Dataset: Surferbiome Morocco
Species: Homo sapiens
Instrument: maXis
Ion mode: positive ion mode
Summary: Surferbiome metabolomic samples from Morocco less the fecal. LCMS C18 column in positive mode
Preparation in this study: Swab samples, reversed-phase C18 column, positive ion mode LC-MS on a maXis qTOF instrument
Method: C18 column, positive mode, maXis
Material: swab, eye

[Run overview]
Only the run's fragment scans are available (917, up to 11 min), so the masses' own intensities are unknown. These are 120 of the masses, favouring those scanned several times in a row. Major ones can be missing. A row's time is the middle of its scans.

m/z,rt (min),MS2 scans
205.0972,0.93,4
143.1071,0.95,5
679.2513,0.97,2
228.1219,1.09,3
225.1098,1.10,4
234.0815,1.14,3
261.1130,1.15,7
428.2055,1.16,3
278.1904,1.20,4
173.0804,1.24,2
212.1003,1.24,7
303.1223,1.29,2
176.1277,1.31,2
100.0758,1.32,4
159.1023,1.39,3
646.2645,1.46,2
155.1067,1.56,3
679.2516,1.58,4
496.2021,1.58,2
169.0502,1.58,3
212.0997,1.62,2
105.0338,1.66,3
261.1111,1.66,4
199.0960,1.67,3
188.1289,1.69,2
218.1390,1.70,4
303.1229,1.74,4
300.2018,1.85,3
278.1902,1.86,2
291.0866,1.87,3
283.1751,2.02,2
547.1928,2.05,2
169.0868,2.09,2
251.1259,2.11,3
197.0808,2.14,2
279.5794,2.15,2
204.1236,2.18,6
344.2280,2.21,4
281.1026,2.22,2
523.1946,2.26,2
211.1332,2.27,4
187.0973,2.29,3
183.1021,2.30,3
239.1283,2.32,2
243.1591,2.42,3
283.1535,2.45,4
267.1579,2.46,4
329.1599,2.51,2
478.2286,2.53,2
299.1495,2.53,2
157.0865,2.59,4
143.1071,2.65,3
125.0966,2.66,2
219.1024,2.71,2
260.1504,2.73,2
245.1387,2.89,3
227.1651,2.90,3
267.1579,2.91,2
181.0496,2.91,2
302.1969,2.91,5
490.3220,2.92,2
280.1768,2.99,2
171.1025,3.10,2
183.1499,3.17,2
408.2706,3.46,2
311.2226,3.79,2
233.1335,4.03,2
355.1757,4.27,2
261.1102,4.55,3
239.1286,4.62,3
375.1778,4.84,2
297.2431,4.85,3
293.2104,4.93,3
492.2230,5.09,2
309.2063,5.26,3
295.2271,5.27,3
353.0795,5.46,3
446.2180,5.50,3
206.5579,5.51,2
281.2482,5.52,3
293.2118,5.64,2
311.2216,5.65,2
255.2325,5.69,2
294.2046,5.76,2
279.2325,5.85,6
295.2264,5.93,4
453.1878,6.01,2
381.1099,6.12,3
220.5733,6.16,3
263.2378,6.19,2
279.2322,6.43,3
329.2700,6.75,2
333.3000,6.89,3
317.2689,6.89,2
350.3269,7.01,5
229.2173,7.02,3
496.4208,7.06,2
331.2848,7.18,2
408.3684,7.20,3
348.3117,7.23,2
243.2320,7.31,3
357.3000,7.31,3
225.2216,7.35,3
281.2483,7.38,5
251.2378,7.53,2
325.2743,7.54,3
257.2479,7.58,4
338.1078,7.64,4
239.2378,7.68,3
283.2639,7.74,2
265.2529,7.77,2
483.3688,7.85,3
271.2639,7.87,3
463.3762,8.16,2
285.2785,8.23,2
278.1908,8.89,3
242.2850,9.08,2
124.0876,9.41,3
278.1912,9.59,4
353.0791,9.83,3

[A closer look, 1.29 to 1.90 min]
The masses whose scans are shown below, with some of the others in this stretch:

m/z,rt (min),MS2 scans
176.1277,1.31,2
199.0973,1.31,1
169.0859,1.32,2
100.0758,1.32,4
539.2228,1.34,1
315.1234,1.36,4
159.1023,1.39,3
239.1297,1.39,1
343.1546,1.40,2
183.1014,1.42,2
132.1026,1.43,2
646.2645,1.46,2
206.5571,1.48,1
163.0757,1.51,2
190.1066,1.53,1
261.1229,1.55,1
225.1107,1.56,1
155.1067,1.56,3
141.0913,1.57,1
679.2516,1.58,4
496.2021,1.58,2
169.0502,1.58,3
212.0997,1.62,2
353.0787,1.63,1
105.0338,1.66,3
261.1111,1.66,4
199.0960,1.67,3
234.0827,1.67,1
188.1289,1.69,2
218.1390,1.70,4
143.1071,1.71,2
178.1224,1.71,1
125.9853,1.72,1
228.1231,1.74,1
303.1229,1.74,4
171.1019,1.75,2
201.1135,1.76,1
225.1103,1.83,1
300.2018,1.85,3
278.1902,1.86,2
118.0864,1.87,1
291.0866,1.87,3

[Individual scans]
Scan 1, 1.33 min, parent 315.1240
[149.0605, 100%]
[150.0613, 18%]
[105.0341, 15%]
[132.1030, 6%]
Tentatively Diethylene glycol dibenzoate, O=C(OCCOCCOC(=O)c1ccccc1)c1ccccc1 (C18H18O5, [M+H]+). Another ion of the same compound would help confirm this.

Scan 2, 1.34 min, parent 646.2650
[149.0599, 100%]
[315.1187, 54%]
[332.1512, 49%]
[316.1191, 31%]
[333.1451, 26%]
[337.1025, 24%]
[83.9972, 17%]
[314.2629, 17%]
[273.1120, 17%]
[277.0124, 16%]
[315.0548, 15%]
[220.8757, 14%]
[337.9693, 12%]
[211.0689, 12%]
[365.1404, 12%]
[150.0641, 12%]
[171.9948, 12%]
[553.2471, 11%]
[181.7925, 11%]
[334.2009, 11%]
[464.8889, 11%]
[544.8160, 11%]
[2M+NH4]+ of C18H18O5, probably Diethylene glycol dibenzoate, O=C(OCCOCCOC(=O)c1ccccc1)c1ccccc1. Another ion of the same compound would help confirm this.

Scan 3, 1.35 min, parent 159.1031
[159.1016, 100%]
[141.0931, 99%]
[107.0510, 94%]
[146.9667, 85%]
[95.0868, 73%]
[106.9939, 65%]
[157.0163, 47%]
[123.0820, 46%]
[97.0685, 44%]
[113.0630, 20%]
Neutral losses: H2O to 141.0931, 2 H2O to 123.0820, CH2O2 + H2O to 95.0868. Best ion formula, uncertain: C8H15O3+.
Candidates for C8H14O3 [M+H]+, with the chance of each: 5-[(1S)-1-hydroxypropyl]-3-methyloxolan-2-one, CCC(O)C1CC(C)C(=O)O1 (0.10) | 3-(oxan-4-yl)propanoic acid, O=C(O)CCC1CCOCC1 (0.08) | 4-hydroxy-4-propan-2-yloxan-2-one, CC(C)C1(O)CCOC(=O)C1 (0.08) | 3-[(1R)-1-hydroxyethyl]-4,4-dimethyloxolan-2-one, CC(O)C1C(=O)OCC1(C)C (0.05) | other (0.69)

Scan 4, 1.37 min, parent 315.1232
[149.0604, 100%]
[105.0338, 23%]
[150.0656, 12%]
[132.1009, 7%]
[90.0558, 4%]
Tentatively Diethylene glycol dibenzoate, O=C(OCCOCCOC(=O)c1ccccc1)c1ccccc1 (C18H18O5, [M+H]+). Another ion of the same compound would help confirm this.

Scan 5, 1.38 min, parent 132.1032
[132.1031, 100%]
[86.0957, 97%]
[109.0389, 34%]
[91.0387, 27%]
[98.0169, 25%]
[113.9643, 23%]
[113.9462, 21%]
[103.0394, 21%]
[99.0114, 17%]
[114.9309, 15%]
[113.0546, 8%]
Ion C6H14NO2+, likely [M+H]+ of C6H13NO2; structure open.

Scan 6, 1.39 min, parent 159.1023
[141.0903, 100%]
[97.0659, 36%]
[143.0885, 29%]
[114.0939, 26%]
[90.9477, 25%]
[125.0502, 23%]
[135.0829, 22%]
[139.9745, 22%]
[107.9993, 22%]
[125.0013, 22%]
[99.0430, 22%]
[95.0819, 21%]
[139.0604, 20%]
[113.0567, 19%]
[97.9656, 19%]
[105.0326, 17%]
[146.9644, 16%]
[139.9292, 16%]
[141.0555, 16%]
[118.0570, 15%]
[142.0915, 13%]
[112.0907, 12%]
Best ion formula, uncertain: C8H15O3+. Much of the strong signal is not assigned to this ion.

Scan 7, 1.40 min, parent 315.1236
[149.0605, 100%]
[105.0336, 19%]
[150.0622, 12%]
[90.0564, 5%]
Tentatively Diethylene glycol dibenzoate, O=C(OCCOCCOC(=O)c1ccccc1)c1ccccc1 (C18H18O5, [M+H]+). Another ion of the same compound would help confirm this.

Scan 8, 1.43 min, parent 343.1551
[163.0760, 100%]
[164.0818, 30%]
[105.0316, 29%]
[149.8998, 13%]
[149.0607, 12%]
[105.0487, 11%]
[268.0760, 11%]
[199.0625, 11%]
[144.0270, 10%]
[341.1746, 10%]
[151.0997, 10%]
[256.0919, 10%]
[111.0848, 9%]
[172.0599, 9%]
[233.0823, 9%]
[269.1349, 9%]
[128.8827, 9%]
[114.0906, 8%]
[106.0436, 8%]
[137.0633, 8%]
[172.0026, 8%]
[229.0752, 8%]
Likely Di(propylene glycol) dibenzoate, CC(COCC(C)OC(=O)c1ccccc1)OC(=O)c1ccccc1 or a close isomer (C20H22O5, [M+H]+).
Candidates for C20H22O5 [M+H]+, with the chance of each: Di(propylene glycol) dibenzoate, CC(COCC(C)OC(=O)c1ccccc1)OC(=O)c1ccccc1 (0.43) | 3-(3-benzoyloxypropoxy)propyl benzoate, O=C(OCCCOCCCOC(=O)c1ccccc1)c1ccccc1 (0.07) | 2-(2-benzoyloxypropoxy)propyl benzoate, CC(COC(=O)c1ccccc1)OCC(C)OC(=O)c1ccccc1 (0.07) | other (0.43)

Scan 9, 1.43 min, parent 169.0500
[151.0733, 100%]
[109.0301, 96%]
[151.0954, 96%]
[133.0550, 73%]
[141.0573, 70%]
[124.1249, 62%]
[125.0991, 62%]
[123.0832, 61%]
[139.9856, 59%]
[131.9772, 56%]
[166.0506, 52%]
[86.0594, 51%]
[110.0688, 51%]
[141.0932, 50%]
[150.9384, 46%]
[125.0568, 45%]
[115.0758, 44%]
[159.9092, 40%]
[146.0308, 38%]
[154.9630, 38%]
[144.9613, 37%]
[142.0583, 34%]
Best ion formula, uncertain: C8H9O4+. A better scan would help confirm this. Much of the strong signal is not assigned to this ion.

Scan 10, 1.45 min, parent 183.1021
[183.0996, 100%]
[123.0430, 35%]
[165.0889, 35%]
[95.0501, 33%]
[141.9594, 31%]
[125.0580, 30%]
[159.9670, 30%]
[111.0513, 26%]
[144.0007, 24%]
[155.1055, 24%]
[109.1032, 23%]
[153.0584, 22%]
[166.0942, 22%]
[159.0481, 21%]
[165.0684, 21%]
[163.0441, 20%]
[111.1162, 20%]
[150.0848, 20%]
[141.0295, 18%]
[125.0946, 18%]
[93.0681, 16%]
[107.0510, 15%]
Small ions: 111.1162 C8H15+, 109.1032 C8H13+. No formula scored well. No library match.

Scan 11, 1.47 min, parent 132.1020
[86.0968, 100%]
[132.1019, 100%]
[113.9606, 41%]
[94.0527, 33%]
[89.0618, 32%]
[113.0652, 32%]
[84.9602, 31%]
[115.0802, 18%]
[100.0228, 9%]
Neutral losses: CH2O2 to 86.0968. Ion C6H14NO2+, likely [M+H]+ of C6H13NO2; structure open.

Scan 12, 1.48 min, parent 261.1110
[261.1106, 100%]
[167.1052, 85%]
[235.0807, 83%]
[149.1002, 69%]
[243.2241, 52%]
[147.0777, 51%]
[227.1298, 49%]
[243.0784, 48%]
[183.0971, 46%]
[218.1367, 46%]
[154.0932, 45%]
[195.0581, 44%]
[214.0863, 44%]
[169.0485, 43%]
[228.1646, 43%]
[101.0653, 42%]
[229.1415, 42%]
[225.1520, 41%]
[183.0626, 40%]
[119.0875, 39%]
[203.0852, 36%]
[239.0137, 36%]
Neutral losses: C6H6 to 183.0626. Best ion formula, uncertain: C13H18NaO4+. Another ion of the same compound would help confirm this. Much of the strong signal is not assigned to this ion.

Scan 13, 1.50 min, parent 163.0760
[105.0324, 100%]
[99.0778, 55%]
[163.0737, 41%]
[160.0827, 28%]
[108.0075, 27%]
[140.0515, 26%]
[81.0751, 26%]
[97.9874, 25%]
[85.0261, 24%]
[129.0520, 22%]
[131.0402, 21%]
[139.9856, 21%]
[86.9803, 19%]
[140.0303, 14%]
Best ion formula, uncertain: C10H11O2+. A better scan would help confirm this. Much of the strong signal is not assigned to this ion.

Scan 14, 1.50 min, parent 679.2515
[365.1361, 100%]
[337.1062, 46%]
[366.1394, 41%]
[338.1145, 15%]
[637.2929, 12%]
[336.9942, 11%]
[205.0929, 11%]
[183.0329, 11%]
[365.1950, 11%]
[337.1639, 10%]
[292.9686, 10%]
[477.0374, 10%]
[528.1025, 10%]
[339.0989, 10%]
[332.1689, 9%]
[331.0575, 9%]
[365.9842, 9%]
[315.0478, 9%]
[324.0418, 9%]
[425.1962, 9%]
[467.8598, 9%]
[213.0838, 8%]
No formula scored well. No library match.

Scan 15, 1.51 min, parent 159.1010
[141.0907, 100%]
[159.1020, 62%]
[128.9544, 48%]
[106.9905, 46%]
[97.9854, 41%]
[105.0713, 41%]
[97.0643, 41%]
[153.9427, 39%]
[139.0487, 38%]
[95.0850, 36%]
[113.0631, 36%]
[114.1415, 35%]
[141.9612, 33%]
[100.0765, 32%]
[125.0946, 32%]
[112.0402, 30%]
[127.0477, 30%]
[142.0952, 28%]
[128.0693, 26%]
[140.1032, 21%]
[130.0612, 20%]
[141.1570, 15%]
Neutral losses: H2O to 141.0907, CH2O2 + H2O to 95.0850. Best ion formula, uncertain: C8H15O3+. A better scan would help confirm this. Much of the strong signal is not assigned to this ion.

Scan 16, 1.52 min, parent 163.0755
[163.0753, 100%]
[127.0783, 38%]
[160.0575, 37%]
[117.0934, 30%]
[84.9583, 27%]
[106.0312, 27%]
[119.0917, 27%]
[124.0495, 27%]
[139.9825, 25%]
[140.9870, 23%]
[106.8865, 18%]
Best ion formula, uncertain: C10H11O2+. A better scan would help confirm this. Much of the strong signal is not assigned to this ion.

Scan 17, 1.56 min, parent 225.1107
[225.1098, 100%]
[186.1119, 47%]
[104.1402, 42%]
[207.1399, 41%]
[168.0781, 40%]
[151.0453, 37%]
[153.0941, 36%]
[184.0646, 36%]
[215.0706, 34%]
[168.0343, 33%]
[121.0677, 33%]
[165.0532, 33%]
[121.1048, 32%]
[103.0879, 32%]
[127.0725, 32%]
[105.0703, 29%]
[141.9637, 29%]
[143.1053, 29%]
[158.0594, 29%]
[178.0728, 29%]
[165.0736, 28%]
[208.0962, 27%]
Best ion formula, uncertain: C10H18NaO4+. The call may need more than this one scan. Much of the strong signal is not assigned to this ion.

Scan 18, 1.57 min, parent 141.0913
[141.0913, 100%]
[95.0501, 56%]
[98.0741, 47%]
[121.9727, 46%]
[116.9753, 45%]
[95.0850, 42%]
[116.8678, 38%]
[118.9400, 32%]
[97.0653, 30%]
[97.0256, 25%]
Neutral losses: CH2O2 to 95.0850, C2H6O to 95.0501. The ion is C8H13O2+.

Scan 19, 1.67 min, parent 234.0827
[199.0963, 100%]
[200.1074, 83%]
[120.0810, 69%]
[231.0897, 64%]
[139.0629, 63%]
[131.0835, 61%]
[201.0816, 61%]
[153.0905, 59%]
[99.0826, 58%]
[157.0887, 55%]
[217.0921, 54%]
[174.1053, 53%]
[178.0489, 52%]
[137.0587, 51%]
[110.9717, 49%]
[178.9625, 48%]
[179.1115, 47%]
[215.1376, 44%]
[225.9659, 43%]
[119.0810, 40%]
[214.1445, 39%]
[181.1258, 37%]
Small ions: 119.0810 C4H11N2O2+, 99.0826 C6H11O+. No formula scored well. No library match.

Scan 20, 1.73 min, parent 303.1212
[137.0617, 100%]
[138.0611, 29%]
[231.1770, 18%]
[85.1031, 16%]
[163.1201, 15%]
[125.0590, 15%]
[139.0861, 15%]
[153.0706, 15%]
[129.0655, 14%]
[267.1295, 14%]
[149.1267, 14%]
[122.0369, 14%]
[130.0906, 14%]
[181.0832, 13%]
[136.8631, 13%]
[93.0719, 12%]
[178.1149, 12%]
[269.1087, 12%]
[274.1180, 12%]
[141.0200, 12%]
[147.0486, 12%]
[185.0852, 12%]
Best ion formula, uncertain: C17H19O5+. A better scan would help confirm this. Much of the strong signal is not assigned to this ion.

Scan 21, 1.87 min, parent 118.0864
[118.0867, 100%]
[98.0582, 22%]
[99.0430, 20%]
Best ion formula, uncertain: C5H12NO2+. Possibly formed in the source.

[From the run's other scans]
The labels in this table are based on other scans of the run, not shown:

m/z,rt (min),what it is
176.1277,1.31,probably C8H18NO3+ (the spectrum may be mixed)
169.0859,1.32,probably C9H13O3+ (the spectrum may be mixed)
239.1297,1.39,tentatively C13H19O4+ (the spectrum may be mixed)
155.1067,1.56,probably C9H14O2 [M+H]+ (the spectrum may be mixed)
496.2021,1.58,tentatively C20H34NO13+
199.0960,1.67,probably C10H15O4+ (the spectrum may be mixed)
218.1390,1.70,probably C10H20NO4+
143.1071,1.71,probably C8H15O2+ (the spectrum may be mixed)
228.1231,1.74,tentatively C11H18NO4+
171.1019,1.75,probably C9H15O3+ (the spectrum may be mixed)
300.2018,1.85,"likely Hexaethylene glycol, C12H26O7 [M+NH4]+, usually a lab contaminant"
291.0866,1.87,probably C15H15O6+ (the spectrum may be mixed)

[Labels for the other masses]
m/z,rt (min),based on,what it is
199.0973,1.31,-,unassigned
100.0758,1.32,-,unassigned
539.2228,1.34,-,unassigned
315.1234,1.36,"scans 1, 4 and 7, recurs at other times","tentatively Diethylene glycol dibenzoate, C18H18O5 [M+H]+, usually a lab contaminant (perhaps background, or a peak's tail)"
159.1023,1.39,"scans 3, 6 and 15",tentatively C8H15O3+
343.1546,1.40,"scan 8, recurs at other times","likely Di(propylene glycol) dibenzoate or an isomer, C20H22O5 [M+H]+, usually a lab contaminant (perhaps background, or a peak's tail)"
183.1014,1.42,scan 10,unassigned
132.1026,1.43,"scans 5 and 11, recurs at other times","probably C6H13NO2 [M+H]+ (perhaps background, or a peak's tail)"
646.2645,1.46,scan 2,"likely Diethylene glycol dibenzoate, C18H18O5 [2M+NH4]+, usually a lab contaminant"
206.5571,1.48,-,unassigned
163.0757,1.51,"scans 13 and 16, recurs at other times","tentatively C10H11O2+ (the spectrum may be mixed) (perhaps background, or a peak's tail)"
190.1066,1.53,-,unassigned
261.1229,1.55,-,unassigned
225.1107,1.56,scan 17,tentatively C10H18NaO4+ (the spectrum may be mixed)
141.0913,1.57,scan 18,probably C8H13O2+
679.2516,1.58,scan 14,unassigned
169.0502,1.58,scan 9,tentatively C8H9O4+ (the spectrum may be mixed)
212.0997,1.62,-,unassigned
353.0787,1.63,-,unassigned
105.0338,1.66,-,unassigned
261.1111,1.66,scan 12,tentatively C13H18NaO4+ (the spectrum may be mixed)
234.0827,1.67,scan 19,unassigned
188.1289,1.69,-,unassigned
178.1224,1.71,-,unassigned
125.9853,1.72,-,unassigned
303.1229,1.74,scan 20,tentatively C17H19O5+ (the spectrum may be mixed)
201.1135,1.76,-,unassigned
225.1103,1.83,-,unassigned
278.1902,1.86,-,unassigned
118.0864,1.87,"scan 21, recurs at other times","tentatively C5H12NO2+ (perhaps background, or a peak's tail)"